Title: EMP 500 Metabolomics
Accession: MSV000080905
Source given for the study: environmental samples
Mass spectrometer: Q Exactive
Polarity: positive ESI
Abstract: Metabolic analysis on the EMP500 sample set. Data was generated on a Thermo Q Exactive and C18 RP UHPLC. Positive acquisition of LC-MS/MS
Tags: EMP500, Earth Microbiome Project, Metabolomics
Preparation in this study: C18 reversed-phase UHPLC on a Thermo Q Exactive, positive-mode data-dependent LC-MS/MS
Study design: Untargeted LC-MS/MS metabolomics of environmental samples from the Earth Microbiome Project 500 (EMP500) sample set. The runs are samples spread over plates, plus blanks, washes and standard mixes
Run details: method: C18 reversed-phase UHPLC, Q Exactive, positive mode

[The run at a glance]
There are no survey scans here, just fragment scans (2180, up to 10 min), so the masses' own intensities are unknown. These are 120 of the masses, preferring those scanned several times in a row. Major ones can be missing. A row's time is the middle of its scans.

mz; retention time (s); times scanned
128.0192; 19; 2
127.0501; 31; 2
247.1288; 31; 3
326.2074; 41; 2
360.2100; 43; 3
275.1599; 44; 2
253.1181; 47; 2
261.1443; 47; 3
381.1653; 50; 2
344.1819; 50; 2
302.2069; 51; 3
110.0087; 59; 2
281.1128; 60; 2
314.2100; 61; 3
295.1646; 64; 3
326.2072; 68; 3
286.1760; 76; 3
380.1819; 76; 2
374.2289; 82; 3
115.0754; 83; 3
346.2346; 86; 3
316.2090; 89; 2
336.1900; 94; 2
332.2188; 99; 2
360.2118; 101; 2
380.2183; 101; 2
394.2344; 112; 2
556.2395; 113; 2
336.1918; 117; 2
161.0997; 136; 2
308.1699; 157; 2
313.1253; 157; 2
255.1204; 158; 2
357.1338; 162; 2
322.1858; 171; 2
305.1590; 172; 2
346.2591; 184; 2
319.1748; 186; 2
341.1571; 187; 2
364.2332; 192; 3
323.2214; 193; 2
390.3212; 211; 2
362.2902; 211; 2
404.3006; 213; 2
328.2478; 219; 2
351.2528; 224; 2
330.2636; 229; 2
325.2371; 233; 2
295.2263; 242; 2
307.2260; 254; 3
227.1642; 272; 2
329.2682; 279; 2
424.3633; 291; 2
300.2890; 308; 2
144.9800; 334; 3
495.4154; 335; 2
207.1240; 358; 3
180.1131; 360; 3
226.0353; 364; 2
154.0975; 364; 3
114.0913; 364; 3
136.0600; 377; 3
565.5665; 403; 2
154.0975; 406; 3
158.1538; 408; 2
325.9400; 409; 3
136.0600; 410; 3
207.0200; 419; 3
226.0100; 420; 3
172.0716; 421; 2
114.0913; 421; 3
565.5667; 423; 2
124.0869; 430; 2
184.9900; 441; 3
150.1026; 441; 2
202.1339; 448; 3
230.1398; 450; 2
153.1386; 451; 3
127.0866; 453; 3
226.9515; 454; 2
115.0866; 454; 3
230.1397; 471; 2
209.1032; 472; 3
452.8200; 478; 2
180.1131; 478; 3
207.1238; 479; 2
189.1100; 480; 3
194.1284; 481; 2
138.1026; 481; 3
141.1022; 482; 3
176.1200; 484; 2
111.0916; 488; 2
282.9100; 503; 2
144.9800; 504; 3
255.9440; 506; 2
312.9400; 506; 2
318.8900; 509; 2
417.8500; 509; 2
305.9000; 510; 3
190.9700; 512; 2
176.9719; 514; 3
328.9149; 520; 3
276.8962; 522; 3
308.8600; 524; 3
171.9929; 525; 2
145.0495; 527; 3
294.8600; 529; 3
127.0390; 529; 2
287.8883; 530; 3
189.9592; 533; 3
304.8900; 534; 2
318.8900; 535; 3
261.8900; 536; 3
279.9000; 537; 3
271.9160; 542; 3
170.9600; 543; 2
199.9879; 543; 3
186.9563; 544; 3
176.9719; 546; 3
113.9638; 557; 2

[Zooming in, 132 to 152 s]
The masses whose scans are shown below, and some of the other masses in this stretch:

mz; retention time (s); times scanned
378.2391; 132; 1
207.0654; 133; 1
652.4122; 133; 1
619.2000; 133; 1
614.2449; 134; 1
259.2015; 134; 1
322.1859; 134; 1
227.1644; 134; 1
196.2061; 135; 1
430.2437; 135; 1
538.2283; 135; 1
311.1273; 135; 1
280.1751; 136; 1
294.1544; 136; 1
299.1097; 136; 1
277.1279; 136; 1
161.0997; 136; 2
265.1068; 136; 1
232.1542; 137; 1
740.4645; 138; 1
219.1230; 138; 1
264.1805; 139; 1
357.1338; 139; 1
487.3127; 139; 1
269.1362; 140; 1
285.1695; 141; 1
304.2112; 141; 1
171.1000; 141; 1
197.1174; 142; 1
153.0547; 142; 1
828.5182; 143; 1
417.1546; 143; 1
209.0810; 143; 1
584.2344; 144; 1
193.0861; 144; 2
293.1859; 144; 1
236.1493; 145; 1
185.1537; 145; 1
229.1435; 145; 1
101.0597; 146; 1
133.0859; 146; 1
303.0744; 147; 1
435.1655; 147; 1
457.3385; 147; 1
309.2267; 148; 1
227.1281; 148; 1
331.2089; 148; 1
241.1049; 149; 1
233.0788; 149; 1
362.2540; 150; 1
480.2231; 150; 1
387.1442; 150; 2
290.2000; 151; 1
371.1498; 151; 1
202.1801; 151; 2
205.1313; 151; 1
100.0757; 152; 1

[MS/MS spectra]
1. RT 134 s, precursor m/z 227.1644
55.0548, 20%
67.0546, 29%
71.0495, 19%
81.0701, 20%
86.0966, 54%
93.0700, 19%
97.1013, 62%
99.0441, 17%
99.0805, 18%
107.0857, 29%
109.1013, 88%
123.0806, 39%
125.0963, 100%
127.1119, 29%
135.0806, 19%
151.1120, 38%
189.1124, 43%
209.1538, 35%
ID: Mass differences fit H2O to 209.1538. Fragments with one fitting formula: 151.1120 C10H15O+, 109.1013 C8H13+, 107.0857 C8H11+, 97.1013 C7H13+, 93.0700 C7H9+, 81.0701 C6H9+, 71.0495 C4H7O+, 67.0546 C5H7+, 55.0548 C4H7+. No formula scored well. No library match.

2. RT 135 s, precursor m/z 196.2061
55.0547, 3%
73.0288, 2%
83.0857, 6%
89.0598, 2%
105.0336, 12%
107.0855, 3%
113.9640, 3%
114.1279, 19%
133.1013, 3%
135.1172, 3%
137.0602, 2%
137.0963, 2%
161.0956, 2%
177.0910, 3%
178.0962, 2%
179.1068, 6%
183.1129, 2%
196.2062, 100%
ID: Likely N,N-Dicyclohexylmethylamine, CN(C1CCCCC1)C1CCCCC1 (C13H25N, [M+H]+).

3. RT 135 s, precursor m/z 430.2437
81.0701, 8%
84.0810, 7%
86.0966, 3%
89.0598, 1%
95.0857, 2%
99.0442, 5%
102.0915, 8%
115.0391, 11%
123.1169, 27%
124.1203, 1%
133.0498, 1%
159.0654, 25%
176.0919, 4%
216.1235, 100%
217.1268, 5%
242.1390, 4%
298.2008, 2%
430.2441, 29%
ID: Likely COC(=O)CCC(=O)OCCN1C(C)(C)CC(OC(=O)CCC(=O)OC)CC1(C)C (C21H35NO8, [M+H]+). Likely class: Carboxylic acids and derivatives.
Chance of each structure for C21H35NO8 [M+H]+: COC(=O)CCC(=O)OCCN1C(C)(C)CC(OC(=O)CCC(=O)OC)CC1(C)C 78%; not listed 22%
Fragment ions: m/z 430.2441 C21H36NO8+ (precursor); m/z 242.1390 C12H20NO4+; m/z 216.1235 C10H18NO4+; m/z 176.0919 C7H14NO4+; m/z 159.0654 C7H11O4+; m/z 123.1169 C9H15+; m/z 115.0391 C5H7O3+; m/z 102.0915 C5H12NO+; m/z 99.0442 C5H7O2+; m/z 84.0810 C5H10N+ tetrahydropyridinium (piperidine type); m/z 81.0701 C6H9+

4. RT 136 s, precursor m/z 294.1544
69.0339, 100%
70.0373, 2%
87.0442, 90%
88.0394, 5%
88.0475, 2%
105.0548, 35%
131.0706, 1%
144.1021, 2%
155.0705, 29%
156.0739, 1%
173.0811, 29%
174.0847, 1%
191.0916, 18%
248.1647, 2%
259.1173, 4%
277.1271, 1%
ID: Likely 3R-[3R-(3R-Hydroxybutyryloxy)-butyryloxy)buteric acid, CC(O)CC(=O)OC(C)CC(=O)OC(C)CC(=O)O (C12H20O7, [M+NH4]+).
Chance of each structure for C12H20O7 [M+NH4]+: 3R-[3R-(3R-Hydroxybutyryloxy)-butyryloxy)buteric acid, CC(O)CC(=O)OC(C)CC(=O)OC(C)CC(=O)O 71%; 2-[3-(4-hydroxybutanoyloxy)butanoyloxy]butanoic acid, CCC(OC(=O)CC(C)OC(=O)CCCO)C(=O)O 4%; not listed 25%
Fragment ions: m/z 191.0916 C8H15O5+; m/z 173.0811 C8H13O4+; m/z 155.0705 C8H11O3+; m/z 105.0548 C4H9O3+; m/z 87.0442 C4H7O2+; m/z 69.0339 C4H5O+

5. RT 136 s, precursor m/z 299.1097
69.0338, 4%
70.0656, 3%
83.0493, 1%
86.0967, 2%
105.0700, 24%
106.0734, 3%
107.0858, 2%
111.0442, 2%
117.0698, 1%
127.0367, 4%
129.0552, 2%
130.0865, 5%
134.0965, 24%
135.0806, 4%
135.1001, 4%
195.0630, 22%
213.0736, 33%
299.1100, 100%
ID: Elutes with scan 4, and together they fit one molecule, C12H20O7, as [M+NH4]+ there and [M+Na]+ here. Tentatively 3R-[3R-(3R-Hydroxybutyryloxy)-butyryloxy)buteric acid, CC(O)CC(=O)OC(C)CC(=O)OC(C)CC(=O)O (C12H20O7, [M+Na]+). This scan alone may not settle the call.
Chance of each structure for C12H20O7 [M+Na]+: 3R-[3R-(3R-Hydroxybutyryloxy)-butyryloxy)buteric acid, CC(O)CC(=O)OC(C)CC(=O)OC(C)CC(=O)O 65%; not listed 35%
Fragment ions: m/z 299.1100 C12H20NaO7+ (precursor); m/z 213.0736 C8H14NaO5+; m/z 195.0630 C8H12NaO4+; m/z 135.0806 C9H11O+; m/z 129.0552 C6H9O3+; m/z 127.0367 C4H8NaO3+; m/z 111.0442 C6H7O2+; m/z 107.0858 C8H11+; m/z 105.0700 C8H9+; m/z 83.0493 C5H7O+; m/z 69.0338 C4H5O+

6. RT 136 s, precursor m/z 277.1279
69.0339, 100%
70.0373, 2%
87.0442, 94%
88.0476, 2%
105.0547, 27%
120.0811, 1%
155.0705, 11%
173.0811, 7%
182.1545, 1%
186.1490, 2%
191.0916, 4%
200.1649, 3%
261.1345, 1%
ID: Elutes with scan 4, and the two masses fit one molecule, C12H20O7, as [M+NH4]+ there and [M+H]+ here. Likely 3R-[3R-(3R-Hydroxybutyryloxy)-butyryloxy)buteric acid, CC(O)CC(=O)OC(C)CC(=O)OC(C)CC(=O)O (C12H20O7, [M+H]+). Likely class: Carboxylic acids and derivatives.
Chance of each structure for C12H20O7 [M+H]+: 3R-[3R-(3R-Hydroxybutyryloxy)-butyryloxy)buteric acid, CC(O)CC(=O)OC(C)CC(=O)OC(C)CC(=O)O 76%; not listed 24%
Fragment ions: m/z 173.0811 C8H13O4+; m/z 155.0705 C8H11O3+; m/z 105.0547 C4H9O3+; m/z 87.0442 C4H7O2+; m/z 69.0339 C4H5O+

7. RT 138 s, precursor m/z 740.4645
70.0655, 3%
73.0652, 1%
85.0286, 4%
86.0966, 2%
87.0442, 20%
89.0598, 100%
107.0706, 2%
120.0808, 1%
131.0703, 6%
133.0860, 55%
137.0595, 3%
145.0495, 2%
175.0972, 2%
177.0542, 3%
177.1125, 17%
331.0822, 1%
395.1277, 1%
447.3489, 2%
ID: Likely HO-PEG16-OH, OCCOCCOCCOCCOCCOCCOCCOCCOCCOCCOCCOCCOCCOCCOCCOCCO (C32H66O17, [M+NH4]+). Likely class: Organooxygen compounds.
Chance of each structure for C32H66O17 [M+NH4]+: HO-PEG16-OH, OCCOCCOCCOCCOCCOCCOCCOCCOCCOCCOCCOCCOCCOCCOCCOCCO 83%; not listed 17%
Fragment ions: m/z 177.1125 C8H17O4+; m/z 133.0860 C6H13O3+; m/z 131.0703 C6H11O3+; m/z 89.0598 C4H9O2+; m/z 87.0442 C4H7O2+

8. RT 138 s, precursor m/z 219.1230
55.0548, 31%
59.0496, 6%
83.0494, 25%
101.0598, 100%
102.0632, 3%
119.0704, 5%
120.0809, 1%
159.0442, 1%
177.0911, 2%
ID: Likely formula C10H18O5 ([M+H]+, ion C10H19O5+).
Chance of each structure for C10H18O5 [M+H]+: 5-(5-hydroxypentanoyloxy)pentanoic acid, O=C(O)CCCCOC(=O)CCCCO 9%; 3-(3-hydroxypentanoyloxy)pentanoic acid, CCC(O)CC(=O)OC(CC)CC(=O)O 5%; 4-(4-hydroxypentanoyloxy)pentanoic acid, CC(O)CCC(=O)OC(C)CCC(=O)O 3%; not listed 83%
Fragment ions: m/z 119.0704 C5H11O3+; m/z 101.0598 C5H9O2+; m/z 83.0494 C5H7O+; m/z 59.0496 C3H7O+; m/z 55.0548 C4H7+

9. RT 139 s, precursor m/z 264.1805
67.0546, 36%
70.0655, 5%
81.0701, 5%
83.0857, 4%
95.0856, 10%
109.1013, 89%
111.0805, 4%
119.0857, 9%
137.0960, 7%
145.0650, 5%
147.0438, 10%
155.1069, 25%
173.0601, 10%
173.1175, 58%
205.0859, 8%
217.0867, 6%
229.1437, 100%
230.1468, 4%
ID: A weak lead: MG 9:1;O, C12H22O5, [M+NH4]+.
Fragment ions: m/z 229.1437 C12H21O4+; m/z 173.1175 C9H17O3+; m/z 155.1069 C9H15O2+; m/z 145.0650 C10H9O+; m/z 137.0960 C9H13O+; m/z 119.0857 C9H11+; m/z 109.1013 C8H13+; m/z 95.0856 C7H11+; m/z 81.0701 C6H9+; m/z 67.0546 C5H7+

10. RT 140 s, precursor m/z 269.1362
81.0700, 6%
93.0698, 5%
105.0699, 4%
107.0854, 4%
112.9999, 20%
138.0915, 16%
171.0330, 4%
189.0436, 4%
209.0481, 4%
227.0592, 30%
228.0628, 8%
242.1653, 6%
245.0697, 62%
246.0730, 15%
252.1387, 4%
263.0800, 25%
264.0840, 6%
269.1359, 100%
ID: Comes out with scan 9, and together they fit one molecule, C12H22O5, as [M+NH4]+ there and [M+Na]+ here. Without that clue: Fragments with one fitting formula: 107.0854 C8H11+, 105.0699 C8H9+, 93.0698 C7H9+, 81.0700 C6H9+. No formula scored well. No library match.

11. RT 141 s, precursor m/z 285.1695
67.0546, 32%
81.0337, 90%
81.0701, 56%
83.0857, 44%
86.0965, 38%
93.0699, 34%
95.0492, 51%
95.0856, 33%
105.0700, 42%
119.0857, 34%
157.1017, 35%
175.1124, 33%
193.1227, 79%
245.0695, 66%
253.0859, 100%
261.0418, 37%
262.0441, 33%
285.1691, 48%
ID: Fragments with one fitting formula: 157.1017 C12H13+, 119.0857 C9H11+, 105.0700 C8H9+, 95.0856 C7H11+, 93.0699 C7H9+, 86.0965 C5H12N+, 83.0857 C6H11+, 81.0701 C6H9+, 81.0337 C5H5O+, 67.0546 C5H7+. No formula scored well. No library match.

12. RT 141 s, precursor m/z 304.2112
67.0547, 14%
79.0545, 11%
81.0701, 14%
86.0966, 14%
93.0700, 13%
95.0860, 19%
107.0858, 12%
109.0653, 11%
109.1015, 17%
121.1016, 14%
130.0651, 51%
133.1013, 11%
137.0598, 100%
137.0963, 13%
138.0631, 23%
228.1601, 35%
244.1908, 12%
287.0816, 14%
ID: Likely formula C15H29NO5 ([M+H]+, ion C15H30NO5+). This scan alone may not settle the call.
Fragment ions: m/z 244.1908 C13H26NO3+; m/z 228.1601 C12H22NO3+; m/z 137.0963 C9H13O+; m/z 137.0598 C8H9O2+; m/z 133.1013 C10H13+; m/z 130.0651 C9H8N+; m/z 121.1016 C9H13+; m/z 109.1015 C8H13+; m/z 109.0653 C7H9O+; m/z 107.0858 C8H11+; m/z 95.0860 C7H11+; m/z 93.0700 C7H9+; m/z 86.0966 C5H12N+; m/z 81.0701 C6H9+; m/z 79.0545 C6H7+; m/z 67.0547 C5H7+

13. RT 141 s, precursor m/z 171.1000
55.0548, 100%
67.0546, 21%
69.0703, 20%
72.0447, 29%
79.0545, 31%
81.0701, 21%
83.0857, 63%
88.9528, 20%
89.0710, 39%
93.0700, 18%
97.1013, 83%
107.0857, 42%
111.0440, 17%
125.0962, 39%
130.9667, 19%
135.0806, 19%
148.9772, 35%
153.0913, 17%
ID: Fragments with one fitting formula: 107.0857 C8H11+, 97.1013 C7H13+, 93.0700 C7H9+, 83.0857 C6H11+, 81.0701 C6H9+, 79.0545 C6H7+, 69.0703 C5H9+, 67.0546 C5H7+. No formula scored well. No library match.

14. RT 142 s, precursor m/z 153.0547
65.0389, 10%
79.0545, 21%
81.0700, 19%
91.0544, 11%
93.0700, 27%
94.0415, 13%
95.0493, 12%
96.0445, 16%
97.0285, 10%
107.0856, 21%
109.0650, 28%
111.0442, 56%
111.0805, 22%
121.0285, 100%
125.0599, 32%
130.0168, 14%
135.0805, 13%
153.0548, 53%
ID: Ion formula C8H9O3+; adduct and structure open. This scan alone may not settle the call.
Chance of each structure for C8H8O3 [M+H]+: Tetrahydrophthalic anhydride, O=C1OC(=O)C2CC=CCC12 22%; 4-hydroxyphenylacetic acid, O=C(O)Cc1ccc(O)cc1 12%; 3a,4,5,7a-tetrahydro-2-benzofuran-1,3-dione, O=C1OC(=O)C2CCC=CC12 5%; not listed 61%
Fragment ions: m/z 153.0548 C8H9O3+ (precursor); m/z 125.0599 C7H9O2+; m/z 121.0285 C7H5O2+; m/z 111.0442 C6H7O2+; m/z 109.0650 C7H9O+; m/z 97.0285 C5H5O2+; m/z 95.0493 C6H7O+; m/z 94.0415 C6H6O+•; m/z 91.0544 C7H7+; m/z 81.0700 C6H9+; m/z 79.0545 C6H7+; m/z 65.0389 C5H5+

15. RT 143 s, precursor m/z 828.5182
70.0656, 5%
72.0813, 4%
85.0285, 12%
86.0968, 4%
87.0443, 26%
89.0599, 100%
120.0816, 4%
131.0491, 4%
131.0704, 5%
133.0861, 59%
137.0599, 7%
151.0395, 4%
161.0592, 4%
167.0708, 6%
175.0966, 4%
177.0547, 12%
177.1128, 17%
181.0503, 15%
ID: Tentatively OCCOCCOCCOCCOCCOCCOCCOCCOCCOCCOCCOCCOCCOCCOCCOCCOCCOCCO (C36H74O19, [M+NH4]+). Likely class: Organooxygen compounds.
Chance of each structure for C36H74O19 [M+NH4]+: OCCOCCOCCOCCOCCOCCOCCOCCOCCOCCOCCOCCOCCOCCOCCOCCOCCOCCO 66%; not listed 34%
Fragment ions: m/z 181.0503 C9H9O4+; m/z 177.1128 C8H17O4+; m/z 177.0547 C10H9O3+; m/z 175.0966 C8H15O4+; m/z 167.0708 C9H11O3+; m/z 137.0599 C8H9O2+; m/z 133.0861 C6H13O3+; m/z 131.0704 C6H11O3+; m/z 89.0599 C4H9O2+; m/z 87.0443 C4H7O2+; m/z 85.0285 C4H5O2+

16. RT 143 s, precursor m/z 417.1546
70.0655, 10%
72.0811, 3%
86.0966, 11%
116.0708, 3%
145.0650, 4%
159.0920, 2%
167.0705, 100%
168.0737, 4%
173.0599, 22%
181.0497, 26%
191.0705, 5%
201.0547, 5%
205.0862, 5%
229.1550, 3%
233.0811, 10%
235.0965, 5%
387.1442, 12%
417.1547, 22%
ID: Mass differences fit CH2O to 387.1442. Fragments with one fitting formula: 86.0966 C5H12N+, 70.0655 C4H8N+. No formula scored well. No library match.

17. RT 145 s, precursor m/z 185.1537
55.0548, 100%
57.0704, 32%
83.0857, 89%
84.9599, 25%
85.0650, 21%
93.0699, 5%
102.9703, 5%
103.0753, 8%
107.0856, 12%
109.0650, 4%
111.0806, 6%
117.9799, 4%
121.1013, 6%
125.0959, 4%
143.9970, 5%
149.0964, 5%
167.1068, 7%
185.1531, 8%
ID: Likely formula C11H20O2 ([M+H]+, ion C11H21O2+).
Fragment ions: m/z 185.1531 C11H21O2+ (precursor); m/z 125.0959 C8H13O+; m/z 121.1013 C9H13+; m/z 111.0806 C7H11O+; m/z 107.0856 C8H11+; m/z 103.0753 C5H11O2+; m/z 93.0699 C7H9+; m/z 85.0650 C5H9O+; m/z 83.0857 C6H11+; m/z 57.0704 C4H9+; m/z 55.0548 C4H7+

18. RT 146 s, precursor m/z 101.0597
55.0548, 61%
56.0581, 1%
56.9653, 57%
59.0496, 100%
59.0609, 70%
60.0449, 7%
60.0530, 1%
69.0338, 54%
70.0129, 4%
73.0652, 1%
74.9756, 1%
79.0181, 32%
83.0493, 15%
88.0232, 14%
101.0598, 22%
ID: Likely formula C5H8O2 ([M+H]+, ion C5H9O2+).
Chance of each structure for C5H8O2 [M+H]+: Acetylacetone, CC(=O)CC(C)=O 11%; Gamma-Valerolactone, CC1CCC(=O)O1 4%; 3,3-Dimethylacrylic acid, CC(C)=CC(=O)O 4%; Glutaraldehyde, O=CCCCC=O 4%; Tiglic acid, CC=C(C)C(=O)O 3%; not listed 74%
Fragment ions: m/z 101.0598 C5H9O2+ (precursor); m/z 83.0493 C5H7O+; m/z 69.0338 C4H5O+; m/z 59.0496 C3H7O+; m/z 55.0548 C4H7+

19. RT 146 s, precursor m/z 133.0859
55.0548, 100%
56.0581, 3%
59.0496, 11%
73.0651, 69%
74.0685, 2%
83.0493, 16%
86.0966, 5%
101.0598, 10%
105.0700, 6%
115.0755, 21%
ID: Ion formula C6H13O3+; adduct and structure open.
Fragment ions: m/z 115.0755 C6H11O2+; m/z 101.0598 C5H9O2+; m/z 83.0493 C5H7O+; m/z 73.0651 C4H9O+; m/z 59.0496 C3H7O+; m/z 55.0548 C4H7+

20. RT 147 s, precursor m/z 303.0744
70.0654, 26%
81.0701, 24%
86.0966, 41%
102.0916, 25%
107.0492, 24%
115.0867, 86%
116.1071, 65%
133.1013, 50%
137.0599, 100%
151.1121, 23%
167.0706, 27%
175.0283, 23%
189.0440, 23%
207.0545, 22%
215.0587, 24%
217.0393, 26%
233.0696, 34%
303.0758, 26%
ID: Fragments with one fitting formula: 151.1121 C10H15O+, 115.0867 C5H11N2O+, 102.0916 C5H12NO+, 86.0966 C5H12N+, 81.0701 C6H9+, 70.0654 C4H8N+. No formula scored well. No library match.

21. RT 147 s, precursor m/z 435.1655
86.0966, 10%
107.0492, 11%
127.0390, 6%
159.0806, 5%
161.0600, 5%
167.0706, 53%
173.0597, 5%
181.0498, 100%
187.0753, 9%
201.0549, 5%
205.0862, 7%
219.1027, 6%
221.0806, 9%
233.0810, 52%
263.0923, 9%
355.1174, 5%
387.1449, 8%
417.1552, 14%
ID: Likely formula C22H26O9 ([M+H]+, ion C22H27O9+). Likely class: Furanoid lignans.
Chance of each structure for C22H26O9 [M+H]+: Ciwujiatone, COc1cc(C(=O)C2COC(c3cc(OC)c(O)c(OC)c3)C2CO)cc(OC)c1O 45%; COc1cc(C2OCC3C2COC3(O)c2cc(OC)c(O)c(OC)c2)cc(OC)c1O (in silico) 3%; not listed 52%
Fragment ions: m/z 417.1552 C22H25O8+; m/z 387.1449 C21H23O7+; m/z 355.1174 C20H19O6+; m/z 263.0923 C14H15O5+; m/z 233.0810 C13H13O4+; m/z 221.0806 C12H13O4+; m/z 219.1027 C13H15O3+; m/z 205.0862 C12H13O3+; m/z 201.0549 C12H9O3+; m/z 187.0753 C12H11O2+; m/z 181.0498 C9H9O4+; m/z 173.0597 C11H9O2+; m/z 167.0706 C9H11O3+; m/z 161.0600 C10H9O2+; m/z 159.0806 C11H11O+; m/z 127.0390 C6H7O3+; m/z 107.0492 C7H7O+

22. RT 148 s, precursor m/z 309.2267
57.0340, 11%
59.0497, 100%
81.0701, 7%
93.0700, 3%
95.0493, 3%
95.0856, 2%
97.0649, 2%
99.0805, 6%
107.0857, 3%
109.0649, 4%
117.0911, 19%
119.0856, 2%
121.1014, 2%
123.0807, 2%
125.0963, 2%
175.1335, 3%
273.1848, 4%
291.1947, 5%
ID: Likely formula C15H32O6 ([M+H]+, ion C15H33O6+). Likely class: Organooxygen compounds.
Chance of each structure for C15H32O6 [M+H]+: PPG (5), CC(O)COC(C)COC(C)COC(C)COC(C)CO 28%; CC(O)COCC(C)OC(C)COCC(C)OC(C)CO 8%; CC(O)COC(C)COCC(C)OCC(C)OCC(C)O 4%; OCCCOCCCOCCCOCCCOCCCO 3%; not listed 57%
Fragment ions: m/z 117.0911 C6H13O2+; m/z 99.0805 C6H11O+; m/z 81.0701 C6H9+; m/z 59.0497 C3H7O+; m/z 57.0340 C3H5O+

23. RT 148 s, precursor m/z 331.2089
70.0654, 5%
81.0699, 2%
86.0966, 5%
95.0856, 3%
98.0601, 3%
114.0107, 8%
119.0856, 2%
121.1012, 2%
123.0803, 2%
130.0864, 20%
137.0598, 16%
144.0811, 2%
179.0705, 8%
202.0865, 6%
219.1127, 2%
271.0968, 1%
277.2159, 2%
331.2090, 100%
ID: Appears at about the same time as scan 22, and together they fit one molecule, C15H32O6, as [M+H]+ there and [M+Na]+ here. Without that clue: Fragments with one fitting formula: 121.1012 C9H13+, 119.0856 C9H11+, 95.0856 C7H11+, 86.0966 C5H12N+, 81.0699 C6H9+, 70.0654 C4H8N+. No formula scored well. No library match.

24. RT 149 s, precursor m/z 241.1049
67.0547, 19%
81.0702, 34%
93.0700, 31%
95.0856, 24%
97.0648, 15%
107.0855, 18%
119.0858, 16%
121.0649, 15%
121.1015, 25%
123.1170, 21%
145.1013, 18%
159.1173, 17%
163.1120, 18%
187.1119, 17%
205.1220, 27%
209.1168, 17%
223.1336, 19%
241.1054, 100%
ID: Ion formula probably C10H18NaO5+. This ion alone may not settle the call.
Fragment ions: m/z 241.1054 C10H18NaO5+ (precursor); m/z 123.1170 C9H15+; m/z 121.1015 C9H13+; m/z 121.0649 C8H9O+; m/z 119.0858 C9H11+; m/z 107.0855 C8H11+; m/z 97.0648 C6H9O+; m/z 95.0856 C7H11+; m/z 93.0700 C7H9+; m/z 81.0702 C6H9+; m/z 67.0547 C5H7+

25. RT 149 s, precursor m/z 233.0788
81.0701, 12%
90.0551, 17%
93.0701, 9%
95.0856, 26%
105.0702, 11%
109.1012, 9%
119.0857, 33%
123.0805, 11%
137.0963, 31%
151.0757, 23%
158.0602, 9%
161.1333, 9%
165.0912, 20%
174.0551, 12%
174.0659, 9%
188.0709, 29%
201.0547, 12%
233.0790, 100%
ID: Fragments with one fitting formula: 119.0857 C9H11+, 109.1012 C8H13+, 105.0702 C8H9+, 95.0856 C7H11+, 93.0701 C7H9+, 90.0551 C3H8NO2+, 81.0701 C6H9+. No formula scored well. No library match.

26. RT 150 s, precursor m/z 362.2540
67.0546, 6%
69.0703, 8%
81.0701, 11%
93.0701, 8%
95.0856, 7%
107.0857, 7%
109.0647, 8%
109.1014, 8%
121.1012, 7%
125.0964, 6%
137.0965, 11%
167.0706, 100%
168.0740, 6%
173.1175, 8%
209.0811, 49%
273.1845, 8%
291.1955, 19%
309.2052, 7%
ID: Likely formula C18H32O6 ([M+NH4]+, ion C18H36NO6+). This scan alone may not settle the call.
Chance of each structure for C18H32O6 [M+NH4]+: delta14-10-PhytoF, CCC(O)C=CC1OC(C(O)CCCCCCCC(=O)O)CC1O 5%; delta14-9-PhytoF, CCC(O)C=CC(O)C1CC(O)C(CCCCCCCC(=O)O)O1 5%; FA 18:2+4O, CCC(O)C1CC(O)C(C=CC(O)CCCCCCCC(=O)O)O1 3%; not listed 87%
Fragment ions: m/z 309.2052 C18H29O4+; m/z 291.1955 C18H27O3+; m/z 273.1845 C18H25O2+; m/z 173.1175 C9H17O3+; m/z 167.0706 C9H11O3+; m/z 137.0965 C9H13O+; m/z 125.0964 C8H13O+; m/z 121.1012 C9H13+; m/z 109.1014 C8H13+; m/z 109.0647 C7H9O+; m/z 107.0857 C8H11+; m/z 95.0856 C7H11+; m/z 93.0701 C7H9+; m/z 81.0701 C6H9+; m/z 69.0703 C5H9+; m/z 67.0546 C5H7+

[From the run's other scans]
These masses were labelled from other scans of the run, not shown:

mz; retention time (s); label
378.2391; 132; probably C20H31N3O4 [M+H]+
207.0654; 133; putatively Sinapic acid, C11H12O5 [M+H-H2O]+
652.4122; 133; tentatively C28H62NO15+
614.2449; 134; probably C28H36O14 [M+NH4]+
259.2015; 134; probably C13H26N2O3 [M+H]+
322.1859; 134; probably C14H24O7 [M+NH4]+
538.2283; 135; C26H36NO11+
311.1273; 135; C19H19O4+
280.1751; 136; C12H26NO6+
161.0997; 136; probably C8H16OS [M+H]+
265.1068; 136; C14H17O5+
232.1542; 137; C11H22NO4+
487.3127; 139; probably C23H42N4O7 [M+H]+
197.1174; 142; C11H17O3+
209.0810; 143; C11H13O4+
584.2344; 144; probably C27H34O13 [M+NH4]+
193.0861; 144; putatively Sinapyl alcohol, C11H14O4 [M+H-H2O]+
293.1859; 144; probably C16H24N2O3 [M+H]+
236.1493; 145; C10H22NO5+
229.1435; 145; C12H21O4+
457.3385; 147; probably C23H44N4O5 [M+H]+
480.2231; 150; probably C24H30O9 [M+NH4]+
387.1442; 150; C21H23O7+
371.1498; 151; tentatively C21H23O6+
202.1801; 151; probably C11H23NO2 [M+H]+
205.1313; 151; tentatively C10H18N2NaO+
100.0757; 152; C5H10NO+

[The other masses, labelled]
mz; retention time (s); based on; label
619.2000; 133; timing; probably [M+Na]+ of the molecule that gives 614.2449 (C28H36O14)
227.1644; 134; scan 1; not assigned
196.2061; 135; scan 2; likely N,N-Dicyclohexylmethylamine, C13H25N [M+H]+, usually a lab contaminant
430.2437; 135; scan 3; likely COC(=O)CCC(=O)OCCN1C(C)(C)CC(OC(=O)CCC(=O)OC)CC1(C)C, C21H35NO8 [M+H]+, usually a lab contaminant
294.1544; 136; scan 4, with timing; probably [M+NH4]+ of the molecule that gives 277.1279 (C12H20O7)
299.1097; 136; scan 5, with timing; probably [M+Na]+ of the molecule that gives 277.1279 (C12H20O7)
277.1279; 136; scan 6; likely 3R-[3R-(3R-Hydroxybutyryloxy)-butyryloxy)buteric acid, C12H20O7 [M+H]+
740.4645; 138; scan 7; likely HO-PEG16-OH, C32H66O17 [M+NH4]+, usually a lab contaminant
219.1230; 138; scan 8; probably C10H18O5 [M+H]+
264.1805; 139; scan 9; tentatively MG 9:1;O, C12H22O5 [M+NH4]+
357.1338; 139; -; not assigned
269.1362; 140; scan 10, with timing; probably [M+Na]+ of the molecule that gives 264.1805 (tentatively MG 9:1;O)
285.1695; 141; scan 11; not assigned
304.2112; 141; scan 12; probably C15H29NO5 [M+H]+
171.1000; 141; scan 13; not assigned
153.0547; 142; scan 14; probably C8H9O3+
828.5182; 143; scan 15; tentatively OCCOCCOCCOCCOCCOCCOCCOCCOCCOCCOCCOCCOCCOCCOCCOCCOCCOCCO, C36H74O19 [M+NH4]+, usually a lab contaminant
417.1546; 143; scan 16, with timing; probably [M+H-H2O]+ of the molecule that gives 435.1655 (C22H26O9)
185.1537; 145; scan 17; probably C11H20O2 [M+H]+
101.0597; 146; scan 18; probably C5H8O2 [M+H]+
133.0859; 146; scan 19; C6H13O3+
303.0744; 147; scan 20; not assigned
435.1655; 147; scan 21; probably C22H26O9 [M+H]+
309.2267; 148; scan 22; probably C15H32O6 [M+H]+
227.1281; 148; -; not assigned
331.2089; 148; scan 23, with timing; probably [M+Na]+ of the molecule that gives 309.2267 (C15H32O6)
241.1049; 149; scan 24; tentatively C10H18NaO5+
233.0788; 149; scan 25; not assigned
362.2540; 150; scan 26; probably C18H32O6 [M+NH4]+
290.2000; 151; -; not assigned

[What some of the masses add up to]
- At 134 s, 2 masses probably come from one molecule, C28H36O14: 614.2449 [M+NH4]+ and 619.2000 [M+Na]+.
- At 136 s, 3 masses probably come from one molecule, likely 3R-[3R-(3R-Hydroxybutyryloxy)-butyryloxy)buteric acid (C12H20O7): 277.1279 [M+H]+, 299.1097 [M+Na]+ and 294.1544 [M+NH4]+.
- At 139 s, 2 masses probably come from one molecule, tentatively MG 9:1;O (C12H22O5): 264.1805 [M+NH4]+ and 269.1362 [M+Na]+.
- At 147 s, 2 masses probably come from one molecule, C22H26O9: 435.1655 [M+H]+ and 417.1546 [M+H-H2O]+.
- At 148 s, 2 masses probably come from one molecule, C15H32O6: 309.2267 [M+H]+ and 331.2089 [M+Na]+.